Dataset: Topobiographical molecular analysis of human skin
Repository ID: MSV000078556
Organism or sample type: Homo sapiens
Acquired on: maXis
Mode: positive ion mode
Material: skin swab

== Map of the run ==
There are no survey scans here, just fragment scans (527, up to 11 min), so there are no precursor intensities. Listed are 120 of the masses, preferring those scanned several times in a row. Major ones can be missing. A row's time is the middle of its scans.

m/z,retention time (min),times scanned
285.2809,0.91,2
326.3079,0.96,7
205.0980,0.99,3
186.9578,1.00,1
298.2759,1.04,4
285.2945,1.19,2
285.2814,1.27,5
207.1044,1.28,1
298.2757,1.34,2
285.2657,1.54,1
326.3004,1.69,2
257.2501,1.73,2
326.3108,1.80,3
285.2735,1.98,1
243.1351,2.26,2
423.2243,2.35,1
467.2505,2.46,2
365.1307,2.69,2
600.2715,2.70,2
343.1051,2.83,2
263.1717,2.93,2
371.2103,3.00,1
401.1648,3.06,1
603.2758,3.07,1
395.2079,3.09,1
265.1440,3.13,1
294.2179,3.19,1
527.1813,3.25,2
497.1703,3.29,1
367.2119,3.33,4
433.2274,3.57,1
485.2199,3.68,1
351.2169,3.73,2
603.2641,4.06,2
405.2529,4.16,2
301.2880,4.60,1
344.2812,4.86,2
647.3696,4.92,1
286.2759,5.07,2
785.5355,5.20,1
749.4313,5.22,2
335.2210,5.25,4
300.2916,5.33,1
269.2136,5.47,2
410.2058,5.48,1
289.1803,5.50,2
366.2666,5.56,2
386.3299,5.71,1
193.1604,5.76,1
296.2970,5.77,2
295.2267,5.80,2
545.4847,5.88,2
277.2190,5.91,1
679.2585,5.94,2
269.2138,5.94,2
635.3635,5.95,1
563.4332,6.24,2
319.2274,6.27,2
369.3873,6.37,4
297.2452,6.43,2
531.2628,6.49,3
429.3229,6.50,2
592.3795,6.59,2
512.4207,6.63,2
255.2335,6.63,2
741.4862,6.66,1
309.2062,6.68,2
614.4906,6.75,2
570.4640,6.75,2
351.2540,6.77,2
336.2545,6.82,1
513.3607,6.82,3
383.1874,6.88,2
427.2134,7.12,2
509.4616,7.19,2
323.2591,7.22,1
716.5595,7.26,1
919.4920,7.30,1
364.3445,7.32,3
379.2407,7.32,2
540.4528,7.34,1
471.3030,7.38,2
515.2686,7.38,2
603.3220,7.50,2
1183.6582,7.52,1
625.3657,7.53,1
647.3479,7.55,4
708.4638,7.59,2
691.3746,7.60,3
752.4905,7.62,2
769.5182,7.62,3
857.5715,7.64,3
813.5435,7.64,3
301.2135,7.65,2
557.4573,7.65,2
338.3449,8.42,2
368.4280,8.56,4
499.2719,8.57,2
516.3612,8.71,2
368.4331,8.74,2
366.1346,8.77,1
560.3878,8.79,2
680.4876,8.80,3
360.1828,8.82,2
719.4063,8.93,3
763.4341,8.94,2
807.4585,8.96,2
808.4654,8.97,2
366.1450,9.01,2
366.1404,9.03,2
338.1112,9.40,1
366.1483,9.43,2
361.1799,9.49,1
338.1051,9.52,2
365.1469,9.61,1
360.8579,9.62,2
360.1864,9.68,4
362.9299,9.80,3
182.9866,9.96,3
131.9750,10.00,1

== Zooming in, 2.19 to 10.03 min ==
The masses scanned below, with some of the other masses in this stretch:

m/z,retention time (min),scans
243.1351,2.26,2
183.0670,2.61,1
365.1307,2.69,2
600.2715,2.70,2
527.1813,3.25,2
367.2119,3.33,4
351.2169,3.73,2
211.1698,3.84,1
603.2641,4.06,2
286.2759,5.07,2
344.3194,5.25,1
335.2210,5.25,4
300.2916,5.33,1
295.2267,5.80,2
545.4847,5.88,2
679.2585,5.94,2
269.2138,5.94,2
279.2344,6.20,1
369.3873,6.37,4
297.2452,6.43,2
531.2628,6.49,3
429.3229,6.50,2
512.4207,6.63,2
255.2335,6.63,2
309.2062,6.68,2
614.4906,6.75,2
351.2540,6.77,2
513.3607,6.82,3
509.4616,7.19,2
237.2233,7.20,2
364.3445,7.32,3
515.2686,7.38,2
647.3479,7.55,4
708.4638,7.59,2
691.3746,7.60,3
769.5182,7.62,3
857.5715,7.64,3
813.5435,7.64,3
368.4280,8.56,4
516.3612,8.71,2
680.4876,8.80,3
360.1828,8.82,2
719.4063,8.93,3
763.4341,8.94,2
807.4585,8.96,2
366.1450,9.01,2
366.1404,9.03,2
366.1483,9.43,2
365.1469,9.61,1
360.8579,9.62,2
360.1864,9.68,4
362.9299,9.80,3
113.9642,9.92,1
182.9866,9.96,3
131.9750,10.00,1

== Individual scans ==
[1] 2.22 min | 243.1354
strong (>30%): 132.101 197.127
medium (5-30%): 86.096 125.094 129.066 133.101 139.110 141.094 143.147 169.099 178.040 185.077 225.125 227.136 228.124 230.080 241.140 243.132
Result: Likely formula C11H18N2O4 ([M+H]+, ion C11H19N2O4+). (p = 0.90). Class: Carboxylic acids and derivatives.
Ranked candidates for C11H18N2O4 [M+H]+: Pyroglutamylleucine, CC(C)CC(NC(=O)C1CCC(=O)N1)C(=O)O (0.39); PyroglutamylIsoleucine, CCC(C)C(NC(=O)C1CCC(=O)N1)C(=O)O (0.16); 2-[(5-oxopyrrolidine-2-carbonyl)amino]hexanoic acid, CCCCC(NC(=O)C1CCC(=O)N1)C(=O)O (0.06); not listed (0.39)
Peak assignments: 86.096 C5H12N+ (C6H7NO4 lost); 125.094 C8H13O+ (C3H6N2O3 lost); 129.066 C5H9N2O2+ (C6H10O2 lost); 132.101 C6H14NO2+ (C5H5NO2 lost); 133.101 C10H13+ (CH6N2O4 lost); 139.110 C9H15O+ (C2H4N2O3 lost); 197.127 C10H17N2O2+ (CH2O2 lost); 243.132 C11H19N2O4+ precursor

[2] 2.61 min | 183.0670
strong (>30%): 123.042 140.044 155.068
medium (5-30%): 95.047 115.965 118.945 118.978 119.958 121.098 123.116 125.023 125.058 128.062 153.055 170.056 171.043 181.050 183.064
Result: Likely formula C9H10O4 ([M+H]+, ion C9H11O4+). (p = 0.94).
Ranked candidates for C9H10O4 [M+H]+: Syringaldehyde, COc1cc(C=O)cc(OC)c1O (0.28); 5-hydroxy-2,4-dimethoxybenzaldehyde, COc1cc(OC)c(C=O)cc1O (0.03); 4-hydroxy-2,5-dimethoxybenzaldehyde, COc1cc(C=O)c(OC)cc1O (0.03); not listed (0.66)
Peak assignments: 95.047 C6H7O+ (C3H4O3 lost); 123.042 C7H7O2+ (C2H4O2 lost); 125.023 C6H5O3+ (C3H6O lost); 125.058 C7H9O2+ (C2H2O2 lost); 153.055 C8H9O3+ (CH2O lost); 155.068 C8H11O3+ (CO lost); 183.064 C9H11O4+ precursor

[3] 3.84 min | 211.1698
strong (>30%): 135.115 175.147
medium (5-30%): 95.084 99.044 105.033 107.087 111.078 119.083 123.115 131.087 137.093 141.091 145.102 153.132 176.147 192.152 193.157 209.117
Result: Likely formula C13H22O2 ([M+H]+, ion C13H23O2+). (p = 0.92).
Ranked candidates for C13H22O2 [M+H]+: 3-(2-oxopropyl)-2-pentylcyclopentan-1-one, CCCCCC1C(=O)CCC1CC(C)=O (0.06); 2-[(6S)-6-methyloctyl]-2H-uran-5-one, CCC(C)CCCCCC1C=CC(=O)O1 (0.06); C=C1CCC(O)C(C)(C)C1CCC(C)=O (0.04); CC(=O)C=CC1C(C)CC(O)CC1(C)C (0.04); not listed (0.80)
Peak assignments: 95.084 C7H11+ (C6H12O2 lost); 99.044 C5H7O2+ (C8H16 lost); 107.087 C8H11+ (C5H12O2 lost); 111.078 C7H11O+ (C6H12O lost); 123.115 C9H15+ (C4H8O2 lost); 135.115 C10H15+ (C3H8O2 lost); 137.093 C9H13O+ (C4H10O lost); 141.091 C8H13O2+ (C5H10 lost); 145.102 C11H13+; 175.147 C13H19+ (2 H2O lost); 193.157 C13H21O+ (H2O lost)

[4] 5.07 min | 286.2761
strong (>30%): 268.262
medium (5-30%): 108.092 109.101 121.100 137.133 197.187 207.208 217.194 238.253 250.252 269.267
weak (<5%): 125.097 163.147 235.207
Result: The ion is C17H36NO2+. (p = 0.94).
Peak assignments: 109.101 C8H13+; 121.100 C9H13+; 125.097 C8H13O+; 137.133 C10H17+; 197.187 C13H25O+ (C4H11NO lost); 207.208 C15H27+; 238.253 C16H32N+ (CH4O2 lost); 250.252 C17H32N+ (2 H2O lost); 268.262 C17H34NO+ (H2O lost)

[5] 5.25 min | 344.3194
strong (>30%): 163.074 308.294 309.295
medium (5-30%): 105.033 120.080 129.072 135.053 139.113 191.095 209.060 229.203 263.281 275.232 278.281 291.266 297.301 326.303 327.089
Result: Likely formula C20H41NO3 ([M+H]+, ion C20H42NO3+). (p = 0.94).
Peak assignments: 120.080 C8H10N+; 139.113 C9H15O+; 278.281 C19H36N+; 291.266 C20H35O+ (2 H2O + NH3 lost); 308.294 C20H38NO+ (2 H2O lost); 326.303 C20H40NO2+ (H2O lost)

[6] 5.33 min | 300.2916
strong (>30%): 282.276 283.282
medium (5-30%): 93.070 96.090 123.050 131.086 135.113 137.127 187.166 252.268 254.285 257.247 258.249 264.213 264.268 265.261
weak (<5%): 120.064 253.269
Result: The ion is C18H38NO2+. (p = 0.99).
Peak assignments: 93.070 C7H9+; 252.268 C17H34N+ (CH4O2 lost); 254.285 C17H36N+ (CH2O2 lost); 257.247 C16H33O2+ (C2H5N lost); 264.268 C18H34N+ (2 H2O lost); 282.276 C18H36NO+ (H2O lost)

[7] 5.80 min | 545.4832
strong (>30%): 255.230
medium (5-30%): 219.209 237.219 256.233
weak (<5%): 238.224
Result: The ion is C32H65O6+. (p = 0.99).
Ranked candidates for C16H32O3 [2M+H]+: 10-hydroxypalmitic acid, CCCCCCC(O)CCCCCCCCC(=O)O (0.08); 16-hydroxypalmitic acid, O=C(O)CCCCCCCCCCCCCCCO (0.05); not listed (0.87)
Peak assignments: 219.209 C16H27+; 237.219 C16H29O+; 255.230 C16H31O2+

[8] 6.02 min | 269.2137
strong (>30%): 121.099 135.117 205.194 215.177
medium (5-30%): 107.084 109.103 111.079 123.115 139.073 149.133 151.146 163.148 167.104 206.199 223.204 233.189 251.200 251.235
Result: The ion is C16H29O3+. (p = 0.98).
Peak assignments: 107.084 C8H11+ (C8H18O3 lost); 111.079 C7H11O+ (C9H18O2 lost); 121.099 C9H13+ (C7H16O3 lost); 123.115 C9H15+ (C7H14O3 lost); 135.117 C10H15+ (C6H14O3 lost); 139.073 C8H11O2+ (C8H18O lost); 149.133 C11H17+ (C5H12O3 lost); 151.146 C11H19+ (C5H10O3 lost); 163.148 C12H19+ (C4H10O3 lost); 167.104 C10H15O2+ (C6H14O lost); 205.194 C15H25+ (CH2O2 + H2O lost); 215.177 C16H23+ (3 H2O lost); 223.204 C15H27O+ (CH2O2 lost); 233.189 C16H25O+ (2 H2O lost); 251.200 C16H27O2+ (H2O lost)

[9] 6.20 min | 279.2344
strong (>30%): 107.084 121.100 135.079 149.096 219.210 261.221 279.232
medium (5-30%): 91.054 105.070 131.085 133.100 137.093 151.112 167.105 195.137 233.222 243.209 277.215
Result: The ion is C18H31O2+. (p = 0.97). Class: Fatty Acyls.
Peak assignments: 91.054 C7H7+ (C11H24O2 lost); 105.070 C8H9+ (C10H22O2 lost); 107.084 C8H11+ (C10H20O2 lost); 121.100 C9H13+ (C9H18O2 lost); 131.085 C10H11+; 133.100 C10H13+ (C8H18O2 lost); 135.079 C9H11O+ (C9H20O lost); 149.096 C10H13O+ (C8H18O lost); 151.112 C10H15O+ (C8H16O lost); 167.105 C10H15O2+ (C8H16 lost); 195.137 C12H19O2+ (C6H12 lost); 219.210 C16H27+ (C2H4O2 lost); 243.209 C18H27+ (2 H2O lost); 261.221 C18H29O+ (H2O lost); 279.232 C18H31O2+ precursor

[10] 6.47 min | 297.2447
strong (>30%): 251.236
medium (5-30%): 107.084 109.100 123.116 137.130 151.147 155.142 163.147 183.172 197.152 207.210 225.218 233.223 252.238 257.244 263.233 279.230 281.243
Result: Tentative composition C18H33O3+. This scan alone may not settle the call. (p = 0.80).
Peak assignments: 107.084 C8H11+ (C10H22O3 lost); 109.100 C8H13+ (C10H20O3 lost); 123.116 C9H15+ (C9H18O3 lost); 151.147 C11H19+ (C7H14O3 lost); 155.142 C10H19O+ (C8H14O2 lost); 163.147 C12H19+ (C6H14O3 lost); 183.172 C12H23O+ (C6H10O2 lost); 197.152 C12H21O2+ (C6H12O lost); 207.210 C15H27+ (C3H6O3 lost); 225.218 C15H29O+ (C3H4O2 lost); 233.223 C17H29+ (CH2O2 + H2O lost); 251.236 C17H31O+ (CH2O2 lost); 279.230 C18H31O2+ (H2O lost)

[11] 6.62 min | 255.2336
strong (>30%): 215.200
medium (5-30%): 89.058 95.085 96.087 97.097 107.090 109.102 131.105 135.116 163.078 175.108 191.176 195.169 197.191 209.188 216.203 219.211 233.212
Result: The ion is C16H31O2+. (p = 0.99).
Peak assignments: 95.085 C7H11+ (C9H20O2 lost); 109.102 C8H13+ (C8H18O2 lost); 131.105 C7H15O2+ (C9H16 lost); 135.116 C10H15+; 197.191 C13H25O+ (C3H6O lost); 209.188 C14H25O+ (C2H6O lost); 215.200 C13H27O2+ (C3H4 lost); 219.211 C16H27+ (2 H2O lost)

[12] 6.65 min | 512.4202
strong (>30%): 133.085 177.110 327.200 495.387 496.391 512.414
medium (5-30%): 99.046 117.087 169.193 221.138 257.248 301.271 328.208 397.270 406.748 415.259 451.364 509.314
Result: Likely formula C26H54O8 ([M+NH4]+, ion C26H58NO8+). (p = 0.93).
Ranked candidates for C26H54O8 [M+NH4]+: Dodecylheptaglycol, CCCCCCCCCCCCOCCOCCOCCOCCOCCOCCOCCO (0.42); not listed (0.58)
Peak assignments: 133.085 C6H13O3+; 169.193 C12H25+; 177.110 C8H17O4+; 221.138 C10H21O5+; 257.248 C16H33O2+; 327.200 C14H31O8+ (C12H27N lost); 451.364 C24H51O7+ (C2H7NO lost); 495.387 C26H55O8+ (NH3 lost); 512.414 C26H58NO8+ precursor

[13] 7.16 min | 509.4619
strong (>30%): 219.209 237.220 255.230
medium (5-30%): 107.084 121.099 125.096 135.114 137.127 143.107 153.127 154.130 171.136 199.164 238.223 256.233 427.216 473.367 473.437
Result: The ion is C32H61O4+. (p = 0.98).
Peak assignments: 107.084 C8H11+; 121.099 C9H13+; 125.096 C8H13O+; 143.107 C8H15O2+; 153.127 C10H17O+; 171.136 C10H19O2+; 219.209 C16H27+; 237.220 C16H29O+; 255.230 C16H31O2+; 473.437 C32H57O2+ (2 H2O lost)

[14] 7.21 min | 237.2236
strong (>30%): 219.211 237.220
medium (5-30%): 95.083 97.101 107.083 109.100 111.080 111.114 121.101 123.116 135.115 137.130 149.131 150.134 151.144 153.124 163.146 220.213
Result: The ion is C16H29O+. (p = 1.00).
Peak assignments: 95.083 C7H11+ (C9H18O lost); 97.101 C7H13+ (C9H16O lost); 107.083 C8H11+ (C8H18O lost); 109.100 C8H13+ (C8H16O lost); 111.080 C7H11O+ (C9H18 lost); 121.101 C9H13+ (C7H16O lost); 123.116 C9H15+ (C7H14O lost); 135.115 C10H15+ (C6H14O lost); 137.130 C10H17+ (C6H12O lost); 149.131 C11H17+ (C5H12O lost); 163.146 C12H19+ (C4H10O lost); 219.211 C16H27+ (H2O lost); 237.220 C16H29O+ precursor

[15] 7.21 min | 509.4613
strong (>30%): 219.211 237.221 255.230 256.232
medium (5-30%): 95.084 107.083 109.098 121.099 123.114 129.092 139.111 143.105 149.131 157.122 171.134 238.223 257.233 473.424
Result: The ion is C32H61O4+. (p = 0.98).
Peak assignments: 95.084 C7H11+; 107.083 C8H11+; 121.099 C9H13+; 139.111 C9H15O+; 143.105 C8H15O2+; 149.131 C11H17+; 157.122 C9H17O2+; 219.211 C16H27+; 237.221 C16H29O+; 255.230 C16H31O2+

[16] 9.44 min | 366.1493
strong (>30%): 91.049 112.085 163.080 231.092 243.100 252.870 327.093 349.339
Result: Tentative composition C16H25NNaO7+. Another ion of the same compound would help confirm this.

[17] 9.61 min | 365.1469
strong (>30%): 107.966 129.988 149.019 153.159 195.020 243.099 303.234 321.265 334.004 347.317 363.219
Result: Tentative composition C19H22N2NaO4+. Another ion of the same compound would help confirm this.

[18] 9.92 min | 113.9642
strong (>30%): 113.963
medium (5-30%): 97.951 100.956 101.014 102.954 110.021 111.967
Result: Reads as inorganic or metal-containing ion. (p = 0.80)

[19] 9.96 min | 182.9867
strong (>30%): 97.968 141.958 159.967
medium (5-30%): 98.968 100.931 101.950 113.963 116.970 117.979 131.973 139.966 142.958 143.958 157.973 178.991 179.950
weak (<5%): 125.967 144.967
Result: Reads as inorganic or metal-containing ion. (p = 0.80)

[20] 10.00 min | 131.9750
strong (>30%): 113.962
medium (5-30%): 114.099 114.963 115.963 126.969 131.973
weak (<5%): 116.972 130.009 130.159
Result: Reads as inorganic or metal-containing ion. (p = 0.80)

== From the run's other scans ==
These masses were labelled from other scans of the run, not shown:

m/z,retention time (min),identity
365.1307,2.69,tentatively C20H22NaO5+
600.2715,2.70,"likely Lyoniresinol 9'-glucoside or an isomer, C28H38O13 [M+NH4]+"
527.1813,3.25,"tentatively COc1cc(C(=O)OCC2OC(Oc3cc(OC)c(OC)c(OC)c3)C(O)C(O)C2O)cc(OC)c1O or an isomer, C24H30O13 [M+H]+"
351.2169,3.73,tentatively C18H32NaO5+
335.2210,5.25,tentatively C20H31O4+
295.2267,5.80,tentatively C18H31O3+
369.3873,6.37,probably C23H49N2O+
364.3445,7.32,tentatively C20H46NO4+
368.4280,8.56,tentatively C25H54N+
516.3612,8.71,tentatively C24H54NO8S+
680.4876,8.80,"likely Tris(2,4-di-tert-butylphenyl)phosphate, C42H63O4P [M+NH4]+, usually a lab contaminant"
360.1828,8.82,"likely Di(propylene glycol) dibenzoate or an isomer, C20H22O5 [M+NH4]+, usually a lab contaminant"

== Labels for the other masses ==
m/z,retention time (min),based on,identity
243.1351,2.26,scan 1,probably C11H18N2O4 [M+H]+
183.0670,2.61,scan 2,probably C9H10O4 [M+H]+
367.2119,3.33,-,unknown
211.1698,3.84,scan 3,probably C13H22O2 [M+H]+
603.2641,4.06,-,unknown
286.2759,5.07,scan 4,C17H36NO2+
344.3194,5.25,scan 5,probably C20H41NO3 [M+H]+
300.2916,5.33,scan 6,C18H38NO2+
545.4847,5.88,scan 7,C32H65O6+
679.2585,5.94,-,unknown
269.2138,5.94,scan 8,C16H29O3+
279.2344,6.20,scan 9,C18H31O2+
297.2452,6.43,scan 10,tentatively C18H33O3+
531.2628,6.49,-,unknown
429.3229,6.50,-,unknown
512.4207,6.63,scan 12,probably C26H54O8 [M+NH4]+
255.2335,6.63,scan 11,C16H31O2+
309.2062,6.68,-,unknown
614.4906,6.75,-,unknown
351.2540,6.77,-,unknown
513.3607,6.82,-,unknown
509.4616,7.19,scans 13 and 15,C32H61O4+
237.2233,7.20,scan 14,C16H29O+
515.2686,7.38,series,"likely a PEG-type polymer or detergent, in a series 44.026 Da apart in neutral mass"
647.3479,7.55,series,"likely a PEG-type polymer or detergent, in a series 44.026 Da apart in neutral mass"
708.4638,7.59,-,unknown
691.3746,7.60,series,"likely a PEG-type polymer or detergent, in a series 44.026 Da apart in neutral mass"
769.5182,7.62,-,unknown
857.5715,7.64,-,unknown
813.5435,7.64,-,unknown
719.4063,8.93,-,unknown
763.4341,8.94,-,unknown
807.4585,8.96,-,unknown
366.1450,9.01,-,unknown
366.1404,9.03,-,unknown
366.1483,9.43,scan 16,tentatively C16H25NNaO7+
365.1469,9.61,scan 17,tentatively C19H22N2NaO4+
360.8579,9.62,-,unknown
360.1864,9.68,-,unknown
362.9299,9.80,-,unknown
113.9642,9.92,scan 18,probably an inorganic or metal-containing ion
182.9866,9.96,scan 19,probably an inorganic or metal-containing ion
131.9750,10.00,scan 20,probably an inorganic or metal-containing ion